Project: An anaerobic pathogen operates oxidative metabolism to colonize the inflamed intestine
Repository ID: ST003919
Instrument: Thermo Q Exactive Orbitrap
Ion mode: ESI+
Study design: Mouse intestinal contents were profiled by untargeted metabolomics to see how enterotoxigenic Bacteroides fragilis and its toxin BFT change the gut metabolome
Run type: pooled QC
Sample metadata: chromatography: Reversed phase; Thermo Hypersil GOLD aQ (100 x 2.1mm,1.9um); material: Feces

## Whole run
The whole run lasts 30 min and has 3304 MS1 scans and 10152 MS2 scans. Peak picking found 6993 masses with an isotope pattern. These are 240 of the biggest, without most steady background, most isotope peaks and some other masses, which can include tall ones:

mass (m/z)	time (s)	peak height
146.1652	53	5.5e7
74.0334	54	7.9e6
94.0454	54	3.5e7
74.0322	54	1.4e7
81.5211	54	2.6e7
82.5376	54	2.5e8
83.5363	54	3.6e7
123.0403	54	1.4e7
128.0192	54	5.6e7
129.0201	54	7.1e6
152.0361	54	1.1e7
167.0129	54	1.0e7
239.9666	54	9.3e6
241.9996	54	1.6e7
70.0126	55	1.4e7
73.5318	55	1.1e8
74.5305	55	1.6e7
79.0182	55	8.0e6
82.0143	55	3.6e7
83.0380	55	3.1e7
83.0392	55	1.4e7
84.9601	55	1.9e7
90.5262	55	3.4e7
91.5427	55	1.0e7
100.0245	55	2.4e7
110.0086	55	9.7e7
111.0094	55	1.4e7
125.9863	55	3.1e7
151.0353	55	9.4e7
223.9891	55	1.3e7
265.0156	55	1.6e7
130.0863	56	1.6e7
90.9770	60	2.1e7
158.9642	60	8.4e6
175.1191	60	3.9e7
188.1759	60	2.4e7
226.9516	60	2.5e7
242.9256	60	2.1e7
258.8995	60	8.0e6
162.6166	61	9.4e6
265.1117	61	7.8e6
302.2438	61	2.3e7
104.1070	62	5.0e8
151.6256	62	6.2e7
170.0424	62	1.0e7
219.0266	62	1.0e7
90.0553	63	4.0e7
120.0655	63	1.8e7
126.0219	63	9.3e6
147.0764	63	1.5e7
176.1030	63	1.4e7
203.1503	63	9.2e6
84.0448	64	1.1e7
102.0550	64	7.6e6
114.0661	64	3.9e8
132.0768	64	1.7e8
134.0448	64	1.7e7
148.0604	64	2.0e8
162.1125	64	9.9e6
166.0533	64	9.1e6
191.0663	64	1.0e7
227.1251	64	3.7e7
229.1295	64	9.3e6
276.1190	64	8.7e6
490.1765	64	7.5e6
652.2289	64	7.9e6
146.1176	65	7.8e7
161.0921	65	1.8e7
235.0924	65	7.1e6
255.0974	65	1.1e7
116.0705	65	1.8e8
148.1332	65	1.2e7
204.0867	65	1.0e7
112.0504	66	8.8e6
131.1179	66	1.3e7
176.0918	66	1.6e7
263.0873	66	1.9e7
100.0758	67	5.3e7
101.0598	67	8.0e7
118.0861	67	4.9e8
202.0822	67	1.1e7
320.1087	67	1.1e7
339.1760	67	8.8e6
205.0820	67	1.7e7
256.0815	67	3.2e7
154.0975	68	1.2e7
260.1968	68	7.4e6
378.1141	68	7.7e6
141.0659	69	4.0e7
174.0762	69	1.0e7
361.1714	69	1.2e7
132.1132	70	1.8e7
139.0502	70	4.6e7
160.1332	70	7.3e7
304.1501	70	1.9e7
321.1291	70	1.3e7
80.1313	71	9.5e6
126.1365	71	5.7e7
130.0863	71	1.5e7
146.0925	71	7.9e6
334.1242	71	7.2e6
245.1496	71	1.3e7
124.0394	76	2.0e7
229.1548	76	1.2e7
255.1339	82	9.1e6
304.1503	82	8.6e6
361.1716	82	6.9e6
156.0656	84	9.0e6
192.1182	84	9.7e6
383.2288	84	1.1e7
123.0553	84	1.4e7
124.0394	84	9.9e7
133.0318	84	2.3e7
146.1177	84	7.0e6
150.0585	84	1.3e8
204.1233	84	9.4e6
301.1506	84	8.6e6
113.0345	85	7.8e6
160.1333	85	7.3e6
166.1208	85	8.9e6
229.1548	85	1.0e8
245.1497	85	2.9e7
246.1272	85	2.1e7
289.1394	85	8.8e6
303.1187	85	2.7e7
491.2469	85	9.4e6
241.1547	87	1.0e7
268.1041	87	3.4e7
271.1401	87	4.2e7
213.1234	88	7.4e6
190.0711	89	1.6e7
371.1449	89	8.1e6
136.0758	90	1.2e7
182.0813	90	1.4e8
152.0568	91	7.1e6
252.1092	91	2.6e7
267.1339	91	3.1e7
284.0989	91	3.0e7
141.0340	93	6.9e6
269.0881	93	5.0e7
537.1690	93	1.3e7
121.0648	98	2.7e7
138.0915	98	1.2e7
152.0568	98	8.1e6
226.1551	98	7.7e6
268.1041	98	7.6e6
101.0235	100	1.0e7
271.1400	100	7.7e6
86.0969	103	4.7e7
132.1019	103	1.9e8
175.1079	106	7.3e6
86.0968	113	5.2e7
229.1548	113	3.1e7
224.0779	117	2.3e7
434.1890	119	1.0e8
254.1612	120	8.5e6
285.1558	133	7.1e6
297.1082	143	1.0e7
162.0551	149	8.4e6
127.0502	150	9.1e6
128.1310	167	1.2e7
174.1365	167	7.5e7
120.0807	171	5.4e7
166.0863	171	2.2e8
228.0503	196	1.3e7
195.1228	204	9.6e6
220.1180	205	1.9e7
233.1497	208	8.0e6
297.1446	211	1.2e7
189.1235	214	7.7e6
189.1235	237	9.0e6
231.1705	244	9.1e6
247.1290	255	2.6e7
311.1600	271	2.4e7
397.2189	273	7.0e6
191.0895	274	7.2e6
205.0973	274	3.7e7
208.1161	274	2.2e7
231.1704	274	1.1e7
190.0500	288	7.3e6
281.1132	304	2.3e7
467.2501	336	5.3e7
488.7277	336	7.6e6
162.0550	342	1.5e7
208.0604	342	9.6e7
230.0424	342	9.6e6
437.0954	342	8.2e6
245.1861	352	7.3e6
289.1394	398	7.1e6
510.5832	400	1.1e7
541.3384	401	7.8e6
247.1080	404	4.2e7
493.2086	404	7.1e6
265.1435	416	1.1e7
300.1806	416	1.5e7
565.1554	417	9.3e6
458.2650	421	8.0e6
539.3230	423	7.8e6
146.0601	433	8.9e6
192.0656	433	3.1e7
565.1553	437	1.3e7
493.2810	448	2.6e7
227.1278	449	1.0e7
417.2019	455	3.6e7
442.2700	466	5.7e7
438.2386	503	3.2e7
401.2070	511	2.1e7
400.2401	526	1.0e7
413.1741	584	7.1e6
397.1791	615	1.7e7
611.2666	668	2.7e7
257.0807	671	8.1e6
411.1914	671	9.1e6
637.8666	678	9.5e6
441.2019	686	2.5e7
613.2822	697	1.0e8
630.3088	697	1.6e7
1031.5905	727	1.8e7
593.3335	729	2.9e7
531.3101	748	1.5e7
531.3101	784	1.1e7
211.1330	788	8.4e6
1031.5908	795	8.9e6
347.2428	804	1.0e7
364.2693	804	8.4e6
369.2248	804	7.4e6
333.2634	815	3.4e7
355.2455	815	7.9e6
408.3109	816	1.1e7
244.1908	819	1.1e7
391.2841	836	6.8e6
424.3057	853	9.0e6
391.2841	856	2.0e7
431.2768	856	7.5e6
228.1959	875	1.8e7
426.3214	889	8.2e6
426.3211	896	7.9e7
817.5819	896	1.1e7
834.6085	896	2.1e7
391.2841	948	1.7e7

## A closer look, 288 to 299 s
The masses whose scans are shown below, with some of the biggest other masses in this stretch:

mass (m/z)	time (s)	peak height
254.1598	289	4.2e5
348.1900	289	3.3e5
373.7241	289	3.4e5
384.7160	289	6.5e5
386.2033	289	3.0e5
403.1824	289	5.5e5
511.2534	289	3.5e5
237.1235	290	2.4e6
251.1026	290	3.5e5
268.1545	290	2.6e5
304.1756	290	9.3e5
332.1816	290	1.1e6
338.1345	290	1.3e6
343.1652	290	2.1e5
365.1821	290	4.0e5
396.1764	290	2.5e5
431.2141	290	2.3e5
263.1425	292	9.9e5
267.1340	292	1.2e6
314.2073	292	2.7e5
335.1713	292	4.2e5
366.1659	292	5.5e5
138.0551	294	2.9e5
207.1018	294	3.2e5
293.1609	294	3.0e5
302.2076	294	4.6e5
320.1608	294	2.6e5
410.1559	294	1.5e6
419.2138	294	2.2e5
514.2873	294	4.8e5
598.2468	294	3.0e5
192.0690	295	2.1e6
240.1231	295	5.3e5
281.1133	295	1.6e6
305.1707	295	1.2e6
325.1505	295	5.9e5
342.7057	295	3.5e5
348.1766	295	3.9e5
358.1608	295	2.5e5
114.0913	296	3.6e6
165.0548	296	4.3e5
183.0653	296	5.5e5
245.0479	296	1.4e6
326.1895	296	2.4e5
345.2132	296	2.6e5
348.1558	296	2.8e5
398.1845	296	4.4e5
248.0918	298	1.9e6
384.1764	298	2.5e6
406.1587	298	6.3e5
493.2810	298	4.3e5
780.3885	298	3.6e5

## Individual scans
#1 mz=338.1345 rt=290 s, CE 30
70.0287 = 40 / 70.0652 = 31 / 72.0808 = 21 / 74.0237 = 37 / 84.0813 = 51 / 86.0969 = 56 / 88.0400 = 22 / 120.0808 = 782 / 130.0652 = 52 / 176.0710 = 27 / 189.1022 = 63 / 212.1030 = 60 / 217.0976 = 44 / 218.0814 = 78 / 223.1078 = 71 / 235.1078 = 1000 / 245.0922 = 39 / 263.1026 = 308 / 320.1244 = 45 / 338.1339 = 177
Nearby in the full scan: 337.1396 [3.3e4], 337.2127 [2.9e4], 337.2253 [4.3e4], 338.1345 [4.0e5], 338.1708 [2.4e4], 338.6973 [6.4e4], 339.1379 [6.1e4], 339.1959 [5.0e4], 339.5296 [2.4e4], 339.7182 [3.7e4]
[M+H]+ of C15H19N3O6; a weak lead is Asp-Phe-Gly, NC(CC(=O)O)C(=O)NC(Cc1ccccc1)C(=O)NCC(=O)O or something close to it. (p = 0.51).
Peak assignments: 338.1339 C15H20N3O6+ precursor | 320.1244 C15H18N3O5+ (H2O lost) | 263.1026 C13H15N2O4+ (C2H5NO2 lost) | 235.1078 C12H15N2O3+ (C3H5NO3 lost) | 223.1078 C11H15N2O3+ (C4H5NO3 lost) | 218.0814 C12H12NO3+ (C3H8N2O3 lost) | 217.0976 C12H13N2O2+ (C3H7NO4 lost) | 212.1030 C9H14N3O3+ (C6H6O3 lost) | 189.1022 C11H13N2O+ (C4H7NO5 lost) | 130.0652 C9H8N+ | 120.0808 C8H10N+ | 86.0969 C5H12N+ | 84.0813 C5H10N+ | 70.0287 C3H4NO+
Structure candidates for C15H19N3O6 [M+H]+, most likely first: Asp-Phe-Gly, NC(CC(=O)O)C(=O)NC(Cc1ccccc1)C(=O)NCC(=O)O (0.10) | none of these (0.90)

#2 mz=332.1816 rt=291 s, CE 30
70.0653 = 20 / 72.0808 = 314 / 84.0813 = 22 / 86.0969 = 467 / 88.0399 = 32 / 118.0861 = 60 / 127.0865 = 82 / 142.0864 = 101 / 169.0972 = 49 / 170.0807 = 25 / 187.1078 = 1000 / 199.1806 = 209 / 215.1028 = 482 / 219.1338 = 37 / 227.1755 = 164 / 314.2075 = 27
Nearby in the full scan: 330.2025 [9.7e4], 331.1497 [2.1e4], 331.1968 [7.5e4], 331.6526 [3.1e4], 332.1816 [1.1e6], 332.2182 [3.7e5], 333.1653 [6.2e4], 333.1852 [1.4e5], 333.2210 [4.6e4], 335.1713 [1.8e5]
[M+H]+ of C14H25N3O6; a weak lead is Asp-Val-Val, CC(C)C(NC(=O)C(NC(=O)C(N)CC(=O)O)C(C)C)C(=O)O or something close to it. (p = 0.63).
Peak assignments: 227.1755 C12H23N2O2+ (C2H3NO4 lost) | 215.1028 C9H15N2O4+ (C5H11NO2 lost) | 199.1806 C11H23N2O+ (C3H3NO5 lost) | 187.1078 C8H15N2O3+ (C6H11NO3 lost) | 169.0972 C8H13N2O2+ (C6H13NO4 lost) | 142.0864 C7H12NO2+ (C7H14N2O4 lost) | 127.0865 C6H11N2O+ | 118.0861 C5H12NO2+ | 86.0969 C5H12N+ | 72.0808 C4H10N+

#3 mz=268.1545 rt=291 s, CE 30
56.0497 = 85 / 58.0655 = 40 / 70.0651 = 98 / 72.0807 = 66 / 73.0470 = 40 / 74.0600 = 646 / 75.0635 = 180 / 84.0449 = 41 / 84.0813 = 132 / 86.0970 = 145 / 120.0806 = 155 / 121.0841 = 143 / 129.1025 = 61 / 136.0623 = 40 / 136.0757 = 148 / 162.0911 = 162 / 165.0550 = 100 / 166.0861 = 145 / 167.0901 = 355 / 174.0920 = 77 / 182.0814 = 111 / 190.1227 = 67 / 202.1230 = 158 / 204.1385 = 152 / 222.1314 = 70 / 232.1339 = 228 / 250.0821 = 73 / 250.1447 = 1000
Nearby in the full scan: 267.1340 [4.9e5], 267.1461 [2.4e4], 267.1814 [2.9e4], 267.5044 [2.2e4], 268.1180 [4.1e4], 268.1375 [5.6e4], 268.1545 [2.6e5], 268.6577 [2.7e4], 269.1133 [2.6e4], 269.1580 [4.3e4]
Ion C14H22NO4+, likely [M+H]+ of C14H21NO4; structure open. (p = 0.75).
Peak assignments: 250.1447 C14H20NO3+ (H2O lost) | 232.1339 C14H18NO2+ (2 H2O lost) | 204.1385 C13H18NO+ (CH2O2 + H2O lost) | 202.1230 C13H16NO+ | 190.1227 C12H16NO+ (C2H6O3 lost) | 182.0814 C9H12NO3+ (C5H10O lost) | 174.0920 C11H12NO+ | 166.0861 C9H12NO2+ (C5H10O2 lost) | 165.0550 C9H9O3+ (C5H13NO lost) | 162.0911 C10H12NO+ (C4H10O3 lost) | 136.0757 C8H10NO+ (C6H12O3 lost) | 120.0806 C8H10N+ (C6H12O4 lost) | 86.0970 C5H12N+ (C9H10O4 lost) | 84.0813 C5H10N+ (C9H12O4 lost) | 84.0449 C4H6NO+ (C10H16O3 lost) | 74.0600 C3H8NO+ (C11H14O3 lost) | 72.0807 C4H10N+ (C10H12O4 lost) | 70.0651 C4H8N+ (C10H14O4 lost) | 58.0655 C3H8N+ | 56.0497 C3H6N+

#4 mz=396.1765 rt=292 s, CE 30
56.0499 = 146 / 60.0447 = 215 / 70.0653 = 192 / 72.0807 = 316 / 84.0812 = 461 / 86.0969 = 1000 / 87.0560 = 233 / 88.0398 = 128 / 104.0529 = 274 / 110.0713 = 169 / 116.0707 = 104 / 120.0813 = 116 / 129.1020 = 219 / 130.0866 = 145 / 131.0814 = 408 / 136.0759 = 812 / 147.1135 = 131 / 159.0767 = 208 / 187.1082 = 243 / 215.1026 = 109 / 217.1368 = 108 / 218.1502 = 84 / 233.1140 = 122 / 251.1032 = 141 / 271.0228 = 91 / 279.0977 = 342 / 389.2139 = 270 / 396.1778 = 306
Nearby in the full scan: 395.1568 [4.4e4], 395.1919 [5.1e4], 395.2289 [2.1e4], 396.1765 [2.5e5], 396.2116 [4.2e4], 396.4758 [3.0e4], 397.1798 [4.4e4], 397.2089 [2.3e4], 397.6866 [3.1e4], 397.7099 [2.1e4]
Tentative composition C18H26N3O7+. (p = 0.83).
Peak assignments: 396.1778 C18H26N3O7+ precursor | 279.0977 C13H15N2O5+ (C5H11NO2 lost) | 251.1032 C12H15N2O4+ (C6H11NO3 lost) | 233.1140 C9H17N2O5+ (C9H9NO2 lost) | 218.1502 C9H20N3O3+ (C9H6O4 lost) | 215.1026 C9H15N2O4+ (C9H11NO3 lost) | 187.1082 C8H15N2O3+ | 159.0767 C6H11N2O3+ | 147.1135 C6H15N2O2+ | 136.0759 C8H10NO+ | 131.0814 C5H11N2O2+ | 130.0866 C6H12NO2+ | 129.1020 C6H13N2O+ | 120.0813 C8H10N+ | 116.0707 C5H10NO2+ | 110.0713 C5H8N3+ | 88.0398 C3H6NO2+ | 87.0560 C3H7N2O+ | 86.0969 C5H12N+ | 84.0812 C5H10N+ | 72.0807 C4H10N+ | 70.0653 C4H8N+ | 60.0447 C2H6NO+ | 56.0499 C3H6N+
Structure candidates for C18H25N3O7 [M+H]+, most likely first: Tyr-Asp-Val, CC(C)C(NC(=O)C(CC(=O)O)NC(=O)C(N)Cc1ccc(O)cc1)C(=O)O (0.11) | Val-Tyr-Asp, CC(C)C(N)C(=O)NC(Cc1ccc(O)cc1)C(=O)NC(CC(=O)O)C(=O)O (0.06) | Asp-Tyr-Val, CC(C)C(NC(=O)C(Cc1ccc(O)cc1)NC(=O)C(N)CC(=O)O)C(=O)O (0.04) | none of these (0.79)

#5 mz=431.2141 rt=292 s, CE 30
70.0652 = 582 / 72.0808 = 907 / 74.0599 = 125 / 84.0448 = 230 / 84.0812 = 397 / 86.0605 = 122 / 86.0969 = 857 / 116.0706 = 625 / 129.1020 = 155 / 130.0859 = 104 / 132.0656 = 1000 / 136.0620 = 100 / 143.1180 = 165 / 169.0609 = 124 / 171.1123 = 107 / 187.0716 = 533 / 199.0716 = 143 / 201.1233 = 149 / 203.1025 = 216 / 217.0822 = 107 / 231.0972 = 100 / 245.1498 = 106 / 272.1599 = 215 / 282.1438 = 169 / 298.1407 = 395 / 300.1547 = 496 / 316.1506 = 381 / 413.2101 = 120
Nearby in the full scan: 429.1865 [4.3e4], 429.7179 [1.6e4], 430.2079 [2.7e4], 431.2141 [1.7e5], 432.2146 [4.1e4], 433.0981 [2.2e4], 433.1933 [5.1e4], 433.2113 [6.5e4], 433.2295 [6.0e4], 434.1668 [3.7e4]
Small ions: 169.0609 C7H9N2O3+, 143.1180 C7H15N2O+, 136.0620 C5H6N5+, 132.0656 C5H10NO3+, 130.0859 C6H12NO2+, 129.1020 C6H13N2O+, 116.0706 C5H10NO2+, 86.0969 C5H12N+, 86.0605 C4H8NO+, 84.0812 C5H10N+, 84.0448 C4H6NO+, 74.0599 C3H8NO+, 72.0808 C4H10N+, 70.0652 C4H8N+. Tentative formulas, best first: C18H31N4O8+ 0.19. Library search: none.

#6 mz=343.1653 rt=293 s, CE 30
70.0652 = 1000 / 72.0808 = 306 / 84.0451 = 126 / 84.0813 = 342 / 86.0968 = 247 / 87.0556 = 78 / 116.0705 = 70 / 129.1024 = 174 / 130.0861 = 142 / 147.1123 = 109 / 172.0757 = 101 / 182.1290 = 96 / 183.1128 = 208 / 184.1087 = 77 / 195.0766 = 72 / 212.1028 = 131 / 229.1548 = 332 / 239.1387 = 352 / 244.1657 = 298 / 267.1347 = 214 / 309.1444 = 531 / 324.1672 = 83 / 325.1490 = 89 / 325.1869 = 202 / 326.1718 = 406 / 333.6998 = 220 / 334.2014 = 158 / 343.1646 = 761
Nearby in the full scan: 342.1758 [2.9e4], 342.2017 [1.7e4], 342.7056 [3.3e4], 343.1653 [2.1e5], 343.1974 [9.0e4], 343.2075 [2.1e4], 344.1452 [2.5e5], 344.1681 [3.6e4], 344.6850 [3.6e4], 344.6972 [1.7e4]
Tentative composition C19H23N2O4+. This spectrum alone may not be enough to confirm it. (p = 0.77).
Peak assignments: 343.1646 C19H23N2O4+ precursor | 267.1347 C13H19N2O4+ (C6H4 lost) | 239.1387 C12H19N2O3+ (C7H4O lost) | 195.0766 C9H11N2O3+ (C10H12O lost) | 183.1128 C9H15N2O2+ (C10H8O2 lost) | 172.0757 C11H10NO+ (C8H13NO3 lost) | 147.1123 C6H15N2O2+ (C13H8O2 lost) | 130.0861 C6H12NO2+ | 129.1024 C6H13N2O+ | 116.0705 C5H10NO2+ | 87.0556 C3H7N2O+ | 86.0968 C5H12N+ | 84.0813 C5H10N+ | 84.0451 C4H6NO+ | 72.0808 C4H10N+ | 70.0652 C4H8N+

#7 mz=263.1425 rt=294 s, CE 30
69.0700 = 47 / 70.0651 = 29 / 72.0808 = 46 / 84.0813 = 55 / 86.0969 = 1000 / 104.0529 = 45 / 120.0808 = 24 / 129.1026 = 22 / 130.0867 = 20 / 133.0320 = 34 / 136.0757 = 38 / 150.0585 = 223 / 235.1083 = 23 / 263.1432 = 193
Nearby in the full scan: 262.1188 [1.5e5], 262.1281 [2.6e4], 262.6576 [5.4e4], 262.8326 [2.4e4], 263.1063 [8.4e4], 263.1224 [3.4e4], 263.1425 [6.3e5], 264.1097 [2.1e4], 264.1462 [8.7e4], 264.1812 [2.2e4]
Likely Leu-met, CSCCC(NC(=O)C(N)CC(C)C)C(=O)O or a close isomer (C11H22N2O3S, [M+H]+). (p = 0.74). Likely class: Carboxylic acids and derivatives.
Peak assignments: 263.1432 C11H23N2O3S+ precursor | 150.0585 C5H12NO2S+ (C6H11NO lost) | 104.0529 C4H10NS+ (C7H13NO3 lost) | 86.0969 C5H12N+ (C6H11NO3S lost) | 84.0813 C5H10N+ (C6H13NO3S lost) | 72.0808 C4H10N+ (C7H13NO3S lost) | 69.0700 C5H9+ (C6H14N2O3S lost)
Structure candidates for C11H22N2O3S [M+H]+, most likely first: Leu-met, CSCCC(NC(=O)C(N)CC(C)C)C(=O)O (0.12) | H-Ile-Met-OH, CCC(C)C(N)C(=O)NC(CCSC)C(=O)O (0.10) | none of these (0.78)

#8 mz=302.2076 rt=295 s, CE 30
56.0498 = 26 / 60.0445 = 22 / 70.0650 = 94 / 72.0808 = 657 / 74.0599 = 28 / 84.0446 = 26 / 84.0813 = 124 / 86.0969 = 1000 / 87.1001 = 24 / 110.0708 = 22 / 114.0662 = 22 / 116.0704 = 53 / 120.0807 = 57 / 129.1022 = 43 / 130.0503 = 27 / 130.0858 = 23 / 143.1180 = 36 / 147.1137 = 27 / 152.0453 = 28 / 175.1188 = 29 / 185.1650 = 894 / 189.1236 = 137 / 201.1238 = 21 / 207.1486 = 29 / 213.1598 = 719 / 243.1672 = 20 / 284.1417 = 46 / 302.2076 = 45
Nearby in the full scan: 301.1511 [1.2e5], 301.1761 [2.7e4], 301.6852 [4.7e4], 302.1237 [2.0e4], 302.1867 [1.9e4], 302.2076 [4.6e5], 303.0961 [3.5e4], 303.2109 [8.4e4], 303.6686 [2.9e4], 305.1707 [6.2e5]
[M+H]+ of C14H27N3O4; a weak lead is Ile-Val-Ala, CCC(C)C(N)C(=O)NC(C(=O)NC(C)C(=O)O)C(C)C or something close to it. (p = 0.51).
Peak assignments: 302.2076 C14H28N3O4+ precursor | 213.1598 C11H21N2O2+ (C3H7NO2 lost) | 189.1236 C8H17N2O3+ (C6H11NO lost) | 185.1650 C10H21N2O+ (C4H7NO3 lost) | 129.1022 C6H13N2O+ (C8H15NO3 lost) | 120.0807 C8H10N+ | 116.0704 C5H10NO2+ (C9H18N2O2 lost) | 86.0969 C5H12N+ | 84.0813 C5H10N+ | 72.0808 C4H10N+ | 70.0650 C4H8N+
Structure candidates for C14H27N3O4 [M+H]+, most likely first: Ile-Val-Ala, CCC(C)C(N)C(=O)NC(C(=O)NC(C)C(=O)O)C(C)C (0.24) | Val-Ile-Ala, CCC(C)C(NC(=O)C(N)C(C)C)C(=O)NC(C)C(=O)O (0.04) | Leu-Val-Ala, CC(C)CC(N)C(=O)NC(C(=O)NC(C)C(=O)O)C(C)C (0.03) | none of these (0.69)

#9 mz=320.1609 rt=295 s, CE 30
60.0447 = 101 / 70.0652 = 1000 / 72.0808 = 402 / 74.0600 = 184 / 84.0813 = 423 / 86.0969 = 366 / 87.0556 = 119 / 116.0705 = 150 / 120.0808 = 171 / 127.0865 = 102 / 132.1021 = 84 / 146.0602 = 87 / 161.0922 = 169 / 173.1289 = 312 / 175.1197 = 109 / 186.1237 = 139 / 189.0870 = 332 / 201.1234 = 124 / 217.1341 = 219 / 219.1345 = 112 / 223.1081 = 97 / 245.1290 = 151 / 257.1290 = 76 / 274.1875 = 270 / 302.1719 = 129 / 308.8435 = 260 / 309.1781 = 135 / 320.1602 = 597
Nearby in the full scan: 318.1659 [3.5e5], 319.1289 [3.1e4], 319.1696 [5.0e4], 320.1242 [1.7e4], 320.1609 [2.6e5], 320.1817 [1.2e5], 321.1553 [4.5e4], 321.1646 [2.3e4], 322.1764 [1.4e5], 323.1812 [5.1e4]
Tentative composition C16H22N3O4+. This spectrum alone may not be enough to confirm it. (p = 0.77).
Peak assignments: 320.1602 C16H22N3O4+ precursor | 257.1290 C15H17N2O2+ (CH5NO2 lost) | 245.1290 C14H17N2O2+ (C2H5NO2 lost) | 223.1081 C11H15N2O3+ (C5H7NO lost) | 217.1341 C13H17N2O+ (C3H5NO3 lost) | 201.1234 C9H17N2O3+ (C7H5NO lost) | 189.0870 C7H13N2O4+ (C9H9N lost) | 186.1237 C8H16N3O2+ (C8H6O2 lost) | 173.1289 C8H17N2O2+ (C8H5NO2 lost) | 161.0922 C6H13N2O3+ (C10H9NO lost) | 146.0602 C9H8NO+ (C7H14N2O3 lost) | 132.1021 C6H14NO2+ (C10H8N2O2 lost) | 127.0865 C6H11N2O+ (C10H11NO3 lost) | 120.0808 C8H10N+ | 116.0705 C5H10NO2+ | 87.0556 C3H7N2O+ | 86.0969 C5H12N+ | 84.0813 C5H10N+ | 74.0600 C3H8NO+ | 72.0808 C4H10N+ | 70.0652 C4H8N+ | 60.0447 C2H6NO+
Structure candidates for C16H21N3O4 [M+H]+, most likely first: Pro-Gly-Phe, O=C(CNC(=O)C1CCCN1)NC(Cc1ccccc1)C(=O)O (0.46) | none of these (0.54)

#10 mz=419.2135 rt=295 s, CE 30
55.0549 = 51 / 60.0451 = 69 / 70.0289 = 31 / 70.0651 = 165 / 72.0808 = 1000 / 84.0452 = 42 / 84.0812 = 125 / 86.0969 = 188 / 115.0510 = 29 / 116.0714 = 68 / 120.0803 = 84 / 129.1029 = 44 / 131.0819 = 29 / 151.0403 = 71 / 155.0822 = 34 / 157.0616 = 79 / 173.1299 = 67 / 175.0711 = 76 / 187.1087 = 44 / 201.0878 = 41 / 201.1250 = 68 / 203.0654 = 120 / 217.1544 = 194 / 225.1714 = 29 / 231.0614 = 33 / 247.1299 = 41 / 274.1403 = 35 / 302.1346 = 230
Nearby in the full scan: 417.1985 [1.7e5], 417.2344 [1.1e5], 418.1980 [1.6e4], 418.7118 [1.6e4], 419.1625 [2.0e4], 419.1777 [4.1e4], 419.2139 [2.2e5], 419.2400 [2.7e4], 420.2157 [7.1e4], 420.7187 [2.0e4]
Ion C17H31N4O8+, likely [M+H]+ of C17H30N4O8; structure open. (p = 0.90).
Peak assignments: 302.1346 C12H20N3O6+ (C5H11NO2 lost) | 247.1299 C10H19N2O5+ (C7H12N2O3 lost) | 217.1544 C10H21N2O3+ | 203.0654 C7H11N2O5+ | 201.0878 C8H13N2O4+ | 187.1087 C8H15N2O3+ | 175.0711 C6H11N2O4+ | 157.0616 C6H9N2O3+ | 129.1029 C6H13N2O+ | 120.0803 C8H10N+ | 116.0714 C5H10NO2+ | 86.0969 C5H12N+ | 84.0812 C5H10N+ | 84.0452 C4H6NO+ | 72.0808 C4H10N+ | 70.0651 C4H8N+ | 60.0451 C2H6NO+ | 55.0549 C4H7+

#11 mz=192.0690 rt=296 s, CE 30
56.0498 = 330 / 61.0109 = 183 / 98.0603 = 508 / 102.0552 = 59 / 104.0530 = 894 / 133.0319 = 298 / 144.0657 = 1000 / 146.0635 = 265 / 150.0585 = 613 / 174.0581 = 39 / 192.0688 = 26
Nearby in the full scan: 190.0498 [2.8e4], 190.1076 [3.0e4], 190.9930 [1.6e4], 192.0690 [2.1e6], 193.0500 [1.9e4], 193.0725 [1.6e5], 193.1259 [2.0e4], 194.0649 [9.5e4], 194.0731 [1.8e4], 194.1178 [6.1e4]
[M+H]+, C7H13NO3S, CSCCC(N=C(C)O)C(=O)O, N-acetyl-dl-methionine [level 2] The spectrum does not separate it from CCCC(=O)NC(CS)C(=O)O.
Peak assignments: 192.0688 C7H14NO3S+ precursor | 150.0585 C5H12NO2S+ (C2H2O lost) | 146.0635 C6H12NOS+ (CH2O2 lost) | 144.0657 C6H10NO3+ (CH4S lost) | 133.0319 C5H9O2S+ (C2H5NO lost) | 104.0530 C4H10NS+ (C3H4O3 lost) | 102.0552 C4H8NO2+ (C3H6OS lost) | 98.0603 C5H8NO+ (C2H6O2S lost) | 61.0109 C2H5S+ (C5H9NO3 lost) | 56.0498 C3H6N+ (C4H8O3S lost)

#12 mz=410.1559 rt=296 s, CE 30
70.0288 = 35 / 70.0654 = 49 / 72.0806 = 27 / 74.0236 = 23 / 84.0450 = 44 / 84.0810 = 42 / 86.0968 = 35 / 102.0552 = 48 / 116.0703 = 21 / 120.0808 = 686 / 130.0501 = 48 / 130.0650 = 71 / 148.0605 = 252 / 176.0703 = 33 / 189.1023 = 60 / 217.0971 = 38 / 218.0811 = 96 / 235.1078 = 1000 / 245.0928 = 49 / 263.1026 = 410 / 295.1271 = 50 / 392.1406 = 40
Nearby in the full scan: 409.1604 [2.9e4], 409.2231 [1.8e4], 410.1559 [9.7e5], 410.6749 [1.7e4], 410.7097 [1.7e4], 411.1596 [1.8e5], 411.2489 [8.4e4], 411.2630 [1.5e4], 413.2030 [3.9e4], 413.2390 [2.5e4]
[M+H]+ of C18H23N3O8; a weak lead is Asp-Phe-Glu, NC(CC(=O)O)C(=O)NC(Cc1ccccc1)C(=O)NC(CCC(=O)O)C(=O)O or something close to it. (p = 0.61).
Peak assignments: 263.1026 C13H15N2O4+ (C5H9NO4 lost) | 245.0928 C13H13N2O3+ (C5H11NO5 lost) | 235.1078 C12H15N2O3+ (C6H9NO5 lost) | 218.0811 C12H12NO3+ (C6H12N2O5 lost) | 189.1023 C11H13N2O+ | 148.0605 C5H10NO4+ | 130.0650 C9H8N+ | 130.0501 C5H8NO3+ | 120.0808 C8H10N+ | 102.0552 C4H8NO2+ | 84.0810 C5H10N+ | 84.0450 C4H6NO+ | 70.0654 C4H8N+

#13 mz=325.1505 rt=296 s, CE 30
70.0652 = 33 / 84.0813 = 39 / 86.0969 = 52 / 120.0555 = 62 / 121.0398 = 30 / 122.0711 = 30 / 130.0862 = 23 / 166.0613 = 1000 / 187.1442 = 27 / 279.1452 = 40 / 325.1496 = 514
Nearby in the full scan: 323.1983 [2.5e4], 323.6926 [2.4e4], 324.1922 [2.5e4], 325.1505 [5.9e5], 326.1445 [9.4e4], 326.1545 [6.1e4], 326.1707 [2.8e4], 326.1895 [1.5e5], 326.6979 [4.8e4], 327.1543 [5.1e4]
Tentative formulas, best first: C14H21N4O5+ 0.86. Top candidate: [M+H]+ of C14H20N4O5. Assuming C14H21N4O5+: assigned product ions: 166.0613 C7H8N3O2+, 120.0555 C6H6N3+, 86.0969 C5H12N+. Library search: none.

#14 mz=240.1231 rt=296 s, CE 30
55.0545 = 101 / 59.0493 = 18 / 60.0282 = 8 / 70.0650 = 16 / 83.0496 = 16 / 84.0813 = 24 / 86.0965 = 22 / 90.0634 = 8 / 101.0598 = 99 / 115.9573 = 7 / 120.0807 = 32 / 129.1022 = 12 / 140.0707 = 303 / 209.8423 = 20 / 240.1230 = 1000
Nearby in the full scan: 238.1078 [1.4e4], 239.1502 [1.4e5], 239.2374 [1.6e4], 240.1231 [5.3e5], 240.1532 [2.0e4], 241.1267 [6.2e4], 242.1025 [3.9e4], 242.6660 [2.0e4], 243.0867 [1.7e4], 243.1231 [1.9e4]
The ion is C12H18NO4+. (p = 0.99).
Peak assignments: 240.1230 C12H18NO4+ precursor | 140.0707 C7H10NO2+ (C5H8O2 lost) | 120.0807 C8H10N+ (C4H8O4 lost) | 101.0598 C5H9O2+ (C7H9NO2 lost) | 86.0965 C5H12N+ (C7H6O4 lost) | 84.0813 C5H10N+ (C7H8O4 lost) | 83.0496 C5H7O+ (C7H11NO3 lost) | 70.0650 C4H8N+ (C8H10O4 lost) | 59.0493 C3H7O+ (C9H11NO3 lost) | 55.0545 C4H7+ (C8H11NO4 lost)

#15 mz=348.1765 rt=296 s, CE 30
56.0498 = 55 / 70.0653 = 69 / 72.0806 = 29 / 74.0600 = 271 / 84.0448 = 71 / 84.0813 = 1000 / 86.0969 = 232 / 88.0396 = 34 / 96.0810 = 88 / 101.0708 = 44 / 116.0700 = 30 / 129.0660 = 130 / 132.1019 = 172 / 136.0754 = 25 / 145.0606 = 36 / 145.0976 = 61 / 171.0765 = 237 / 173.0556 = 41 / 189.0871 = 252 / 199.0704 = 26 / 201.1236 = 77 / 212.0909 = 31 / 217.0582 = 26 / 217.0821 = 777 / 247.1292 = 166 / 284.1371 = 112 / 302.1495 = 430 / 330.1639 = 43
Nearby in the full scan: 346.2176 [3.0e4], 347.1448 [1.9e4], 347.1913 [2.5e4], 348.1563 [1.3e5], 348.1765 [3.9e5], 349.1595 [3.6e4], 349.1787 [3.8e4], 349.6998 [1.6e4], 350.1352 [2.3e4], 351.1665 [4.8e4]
[M+H]+ of C14H25N3O7; a weak lead is Thr-Asp-Ile, CCC(C)C(NC(=O)C(CC(=O)O)NC(=O)C(N)C(C)O)C(=O)O or something close to it. (p = 0.52).
Peak assignments: 284.1371 C13H20N2O5+• | 247.1292 C10H19N2O5+ (C4H7NO2 lost) | 217.0821 C8H13N2O5+ (C6H13NO2 lost) | 201.1236 C9H17N2O3+ (C5H9NO4 lost) | 189.0871 C7H13N2O4+ (C7H13NO3 lost) | 173.0556 C6H9N2O4+ (C8H17NO3 lost) | 171.0765 C7H11N2O3+ (C7H15NO4 lost) | 145.0976 C6H13N2O2+ | 132.1019 C6H14NO2+ | 129.0660 C5H9N2O2+ | 101.0708 C4H9N2O+ | 96.0810 C6H10N+ | 86.0969 C5H12N+ | 84.0813 C5H10N+ | 84.0448 C4H6NO+ | 74.0600 C3H8NO+ | 70.0653 C4H8N+ | 56.0498 C3H6N+
Structure candidates for C14H25N3O7 [M+H]+, most likely first: Thr-Asp-Ile, CCC(C)C(NC(=O)C(CC(=O)O)NC(=O)C(N)C(C)O)C(=O)O (0.14) | Thr-Asp-Leu, CC(C)CC(NC(=O)C(CC(=O)O)NC(=O)C(N)C(C)O)C(=O)O (0.10) | none of these (0.76)

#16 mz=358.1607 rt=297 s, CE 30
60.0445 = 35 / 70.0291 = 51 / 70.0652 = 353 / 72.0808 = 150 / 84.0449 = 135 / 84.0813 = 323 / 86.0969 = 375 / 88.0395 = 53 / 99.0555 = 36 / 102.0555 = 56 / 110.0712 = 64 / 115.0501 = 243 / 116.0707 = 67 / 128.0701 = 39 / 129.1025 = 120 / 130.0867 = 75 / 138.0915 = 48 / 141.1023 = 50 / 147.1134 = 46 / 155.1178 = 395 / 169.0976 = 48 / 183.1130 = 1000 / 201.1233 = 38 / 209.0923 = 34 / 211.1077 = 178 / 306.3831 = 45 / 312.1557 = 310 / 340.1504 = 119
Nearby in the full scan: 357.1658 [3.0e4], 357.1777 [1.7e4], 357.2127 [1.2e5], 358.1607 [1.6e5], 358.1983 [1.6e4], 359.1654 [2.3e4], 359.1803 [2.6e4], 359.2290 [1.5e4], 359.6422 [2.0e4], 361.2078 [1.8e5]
The ion is C15H24N3O7+. (p = 0.99).
Peak assignments: 340.1504 C15H22N3O6+ (H2O lost) | 312.1557 C14H22N3O5+ (CH2O2 lost) | 211.1077 C10H15N2O3+ (C5H9NO4 lost) | 183.1130 C9H15N2O2+ (C6H9NO5 lost) | 169.0976 C8H13N2O2+ (C7H11NO5 lost) | 155.1178 C8H15N2O+ | 147.1134 C6H15N2O2+ | 141.1023 C7H13N2O+ | 138.0915 C8H12NO+ | 130.0867 C6H12NO2+ | 129.1025 C6H13N2O+ | 116.0707 C5H10NO2+ | 115.0501 C4H7N2O2+ | 110.0712 C5H8N3+ | 102.0555 C4H8NO2+ | 88.0395 C3H6NO2+ | 86.0969 C5H12N+ | 84.0813 C5H10N+ | 84.0449 C4H6NO+ | 72.0808 C4H10N+ | 70.0652 C4H8N+ | 70.0291 C3H4NO+

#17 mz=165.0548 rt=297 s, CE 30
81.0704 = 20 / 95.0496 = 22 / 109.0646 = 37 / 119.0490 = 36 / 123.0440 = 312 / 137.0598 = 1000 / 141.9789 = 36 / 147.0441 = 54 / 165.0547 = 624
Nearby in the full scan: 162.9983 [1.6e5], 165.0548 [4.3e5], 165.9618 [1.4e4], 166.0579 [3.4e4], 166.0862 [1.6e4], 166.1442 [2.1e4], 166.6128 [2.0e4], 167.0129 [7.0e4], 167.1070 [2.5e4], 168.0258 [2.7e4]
The ion is C9H9O3+. (p = 1.00).
Peak assignments: 165.0547 C9H9O3+ precursor | 147.0441 C9H7O2+ (H2O lost) | 137.0598 C8H9O2+ (CO lost) | 123.0440 C7H7O2+ (C2H2O lost)

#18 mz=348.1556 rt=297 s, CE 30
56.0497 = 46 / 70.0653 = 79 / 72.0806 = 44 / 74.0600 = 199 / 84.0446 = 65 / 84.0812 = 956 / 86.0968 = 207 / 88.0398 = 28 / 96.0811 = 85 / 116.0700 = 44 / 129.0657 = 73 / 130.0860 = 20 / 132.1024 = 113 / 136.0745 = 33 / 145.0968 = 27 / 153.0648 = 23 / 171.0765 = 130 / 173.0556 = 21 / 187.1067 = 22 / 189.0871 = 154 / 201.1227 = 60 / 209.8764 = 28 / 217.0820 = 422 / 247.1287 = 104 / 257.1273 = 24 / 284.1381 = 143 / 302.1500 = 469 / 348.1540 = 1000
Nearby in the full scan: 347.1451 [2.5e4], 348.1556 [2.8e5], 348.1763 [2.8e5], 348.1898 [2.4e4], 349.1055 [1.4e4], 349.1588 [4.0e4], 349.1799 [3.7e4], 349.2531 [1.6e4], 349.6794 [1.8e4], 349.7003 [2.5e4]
Tentative composition C17H22N3O5+. (p = 0.63) The spectrum may be mixed.
Peak assignments: 348.1540 C17H22N3O5+ precursor | 302.1500 C16H20N3O3+ (CH2O2 lost) | 217.0820 C8H13N2O5+ (C9H9N lost) | 201.1227 C9H17N2O3+ (C8H5NO2 lost) | 189.0871 C7H13N2O4+ (C10H9NO lost) | 171.0765 C7H11N2O3+ (C10H11NO2 lost) | 132.1024 C6H14NO2+ | 129.0657 C5H9N2O2+ | 116.0700 C5H10NO2+ | 96.0811 C6H10N+ | 86.0968 C5H12N+ | 84.0812 C5H10N+ | 84.0446 C4H6NO+ | 74.0600 C3H8NO+ | 72.0806 C4H10N+ | 70.0653 C4H8N+ | 56.0497 C3H6N+

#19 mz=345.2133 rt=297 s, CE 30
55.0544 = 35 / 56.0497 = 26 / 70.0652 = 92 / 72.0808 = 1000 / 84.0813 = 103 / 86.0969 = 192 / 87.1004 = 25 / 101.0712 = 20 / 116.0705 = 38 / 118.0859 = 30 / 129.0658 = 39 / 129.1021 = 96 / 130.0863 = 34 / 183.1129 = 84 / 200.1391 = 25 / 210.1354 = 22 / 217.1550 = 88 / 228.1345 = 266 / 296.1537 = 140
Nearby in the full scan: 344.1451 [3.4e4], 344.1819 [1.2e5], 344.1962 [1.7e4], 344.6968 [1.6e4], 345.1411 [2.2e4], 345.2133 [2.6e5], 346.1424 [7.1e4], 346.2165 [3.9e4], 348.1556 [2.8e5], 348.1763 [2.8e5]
Ion C15H29N4O5+, likely [M+H]+ of C15H28N4O5; structure open. (p = 0.99).
Peak assignments: 228.1345 C10H18N3O3+ (C5H11NO2 lost) | 217.1550 C10H21N2O3+ (C5H8N2O2 lost) | 183.1129 C9H15N2O2+ (C6H14N2O3 lost) | 129.1021 C6H13N2O+ | 86.0969 C5H12N+ | 84.0813 C5H10N+ | 72.0808 C4H10N+ | 70.0652 C4H8N+

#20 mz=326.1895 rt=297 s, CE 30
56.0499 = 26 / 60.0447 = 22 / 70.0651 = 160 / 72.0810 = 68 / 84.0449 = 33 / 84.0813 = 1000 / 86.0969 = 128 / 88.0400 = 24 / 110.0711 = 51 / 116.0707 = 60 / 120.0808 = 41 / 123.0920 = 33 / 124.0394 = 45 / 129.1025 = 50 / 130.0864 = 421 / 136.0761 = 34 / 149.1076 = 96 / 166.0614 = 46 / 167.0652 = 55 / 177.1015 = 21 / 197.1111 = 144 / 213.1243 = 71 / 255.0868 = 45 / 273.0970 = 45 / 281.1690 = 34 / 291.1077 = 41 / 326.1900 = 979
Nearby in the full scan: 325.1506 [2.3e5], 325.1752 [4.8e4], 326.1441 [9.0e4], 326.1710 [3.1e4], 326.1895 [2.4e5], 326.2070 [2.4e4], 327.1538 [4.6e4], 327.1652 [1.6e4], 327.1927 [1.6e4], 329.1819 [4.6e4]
Tentative formulas, best first: C16H28N3O2S+ 0.65. Top candidate: [M+H]+ of C16H27N3O2S. Assuming C16H28N3O2S+: fragment formulas: 197.1111 C10H17N2S+, 166.0614 C7H8N3O2+, 149.1076 C9H13N2+, 130.0864 C6H12NO2+, 129.1025 C6H13N2O+, 124.0394 C6H6NO2+, 120.0808 C8H10N+, 116.0707 C5H10NO2+, 110.0711 C5H8N3+, 86.0969 C5H12N+, 84.0813 C5H10N+, 72.0810 C4H10N+, 70.0651 C4H8N+. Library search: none.

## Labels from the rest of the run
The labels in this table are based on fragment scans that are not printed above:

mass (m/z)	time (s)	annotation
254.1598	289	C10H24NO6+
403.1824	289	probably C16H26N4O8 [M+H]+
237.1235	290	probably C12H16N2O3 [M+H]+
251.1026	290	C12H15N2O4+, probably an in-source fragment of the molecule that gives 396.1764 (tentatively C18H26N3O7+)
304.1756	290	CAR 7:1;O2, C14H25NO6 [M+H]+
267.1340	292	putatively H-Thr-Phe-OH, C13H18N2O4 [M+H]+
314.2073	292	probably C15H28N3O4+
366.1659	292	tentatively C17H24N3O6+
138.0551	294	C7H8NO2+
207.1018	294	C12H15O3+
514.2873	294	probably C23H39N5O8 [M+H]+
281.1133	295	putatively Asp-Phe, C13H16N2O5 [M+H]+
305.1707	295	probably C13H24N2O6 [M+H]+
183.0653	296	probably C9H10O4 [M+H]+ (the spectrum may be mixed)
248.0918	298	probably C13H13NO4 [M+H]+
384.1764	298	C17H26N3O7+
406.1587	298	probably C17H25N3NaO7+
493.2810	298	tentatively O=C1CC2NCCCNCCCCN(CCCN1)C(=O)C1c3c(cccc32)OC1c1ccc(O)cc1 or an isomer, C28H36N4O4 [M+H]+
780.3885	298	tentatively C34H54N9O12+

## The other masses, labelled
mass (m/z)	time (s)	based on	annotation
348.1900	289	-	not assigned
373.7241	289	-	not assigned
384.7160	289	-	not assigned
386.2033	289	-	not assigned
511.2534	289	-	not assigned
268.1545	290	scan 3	probably C14H21NO4 [M+H]+
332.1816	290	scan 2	tentatively Asp-Val-Val or an isomer, C14H25N3O6 [M+H]+
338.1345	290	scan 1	tentatively Asp-Phe-Gly or an isomer, C15H19N3O6 [M+H]+
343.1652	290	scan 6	tentatively C19H23N2O4+
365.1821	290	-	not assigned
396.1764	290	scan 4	tentatively C18H26N3O7+
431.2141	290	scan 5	not assigned
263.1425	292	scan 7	likely Leu-met or an isomer, C11H22N2O3S [M+H]+
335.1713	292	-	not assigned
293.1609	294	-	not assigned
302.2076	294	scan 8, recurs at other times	tentatively Ile-Val-Ala or an isomer, C14H27N3O4 [M+H]+ (perhaps background, or a peak's tail)
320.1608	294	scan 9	tentatively C16H22N3O4+
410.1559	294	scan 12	tentatively Asp-Phe-Glu or an isomer, C18H23N3O8 [M+H]+
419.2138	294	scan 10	probably C17H30N4O8 [M+H]+
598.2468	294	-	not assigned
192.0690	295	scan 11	putatively N-acetyl-dl-methionine or an isomer, C7H13NO3S [M+H]+
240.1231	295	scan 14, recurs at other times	C12H18NO4+ (perhaps background, or a peak's tail)
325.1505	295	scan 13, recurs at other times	not assigned (perhaps background, or a peak's tail)
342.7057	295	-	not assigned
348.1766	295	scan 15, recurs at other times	tentatively Thr-Asp-Ile or an isomer, C14H25N3O7 [M+H]+ (perhaps background, or a peak's tail)
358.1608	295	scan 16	C15H24N3O7+
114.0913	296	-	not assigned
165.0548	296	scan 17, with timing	probably [M+H-H2O]+ of the molecule that gives 183.0653 (C9H10O4)
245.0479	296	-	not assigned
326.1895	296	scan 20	not assigned
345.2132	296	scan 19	probably C15H28N4O5 [M+H]+
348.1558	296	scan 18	tentatively C17H22N3O5+ (the spectrum may be mixed)
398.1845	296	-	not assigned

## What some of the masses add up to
- At 296 s, 2 masses probably come from one molecule, C9H10O4: 183.0653 [M+H]+ and 165.0548 [M+H-H2O]+.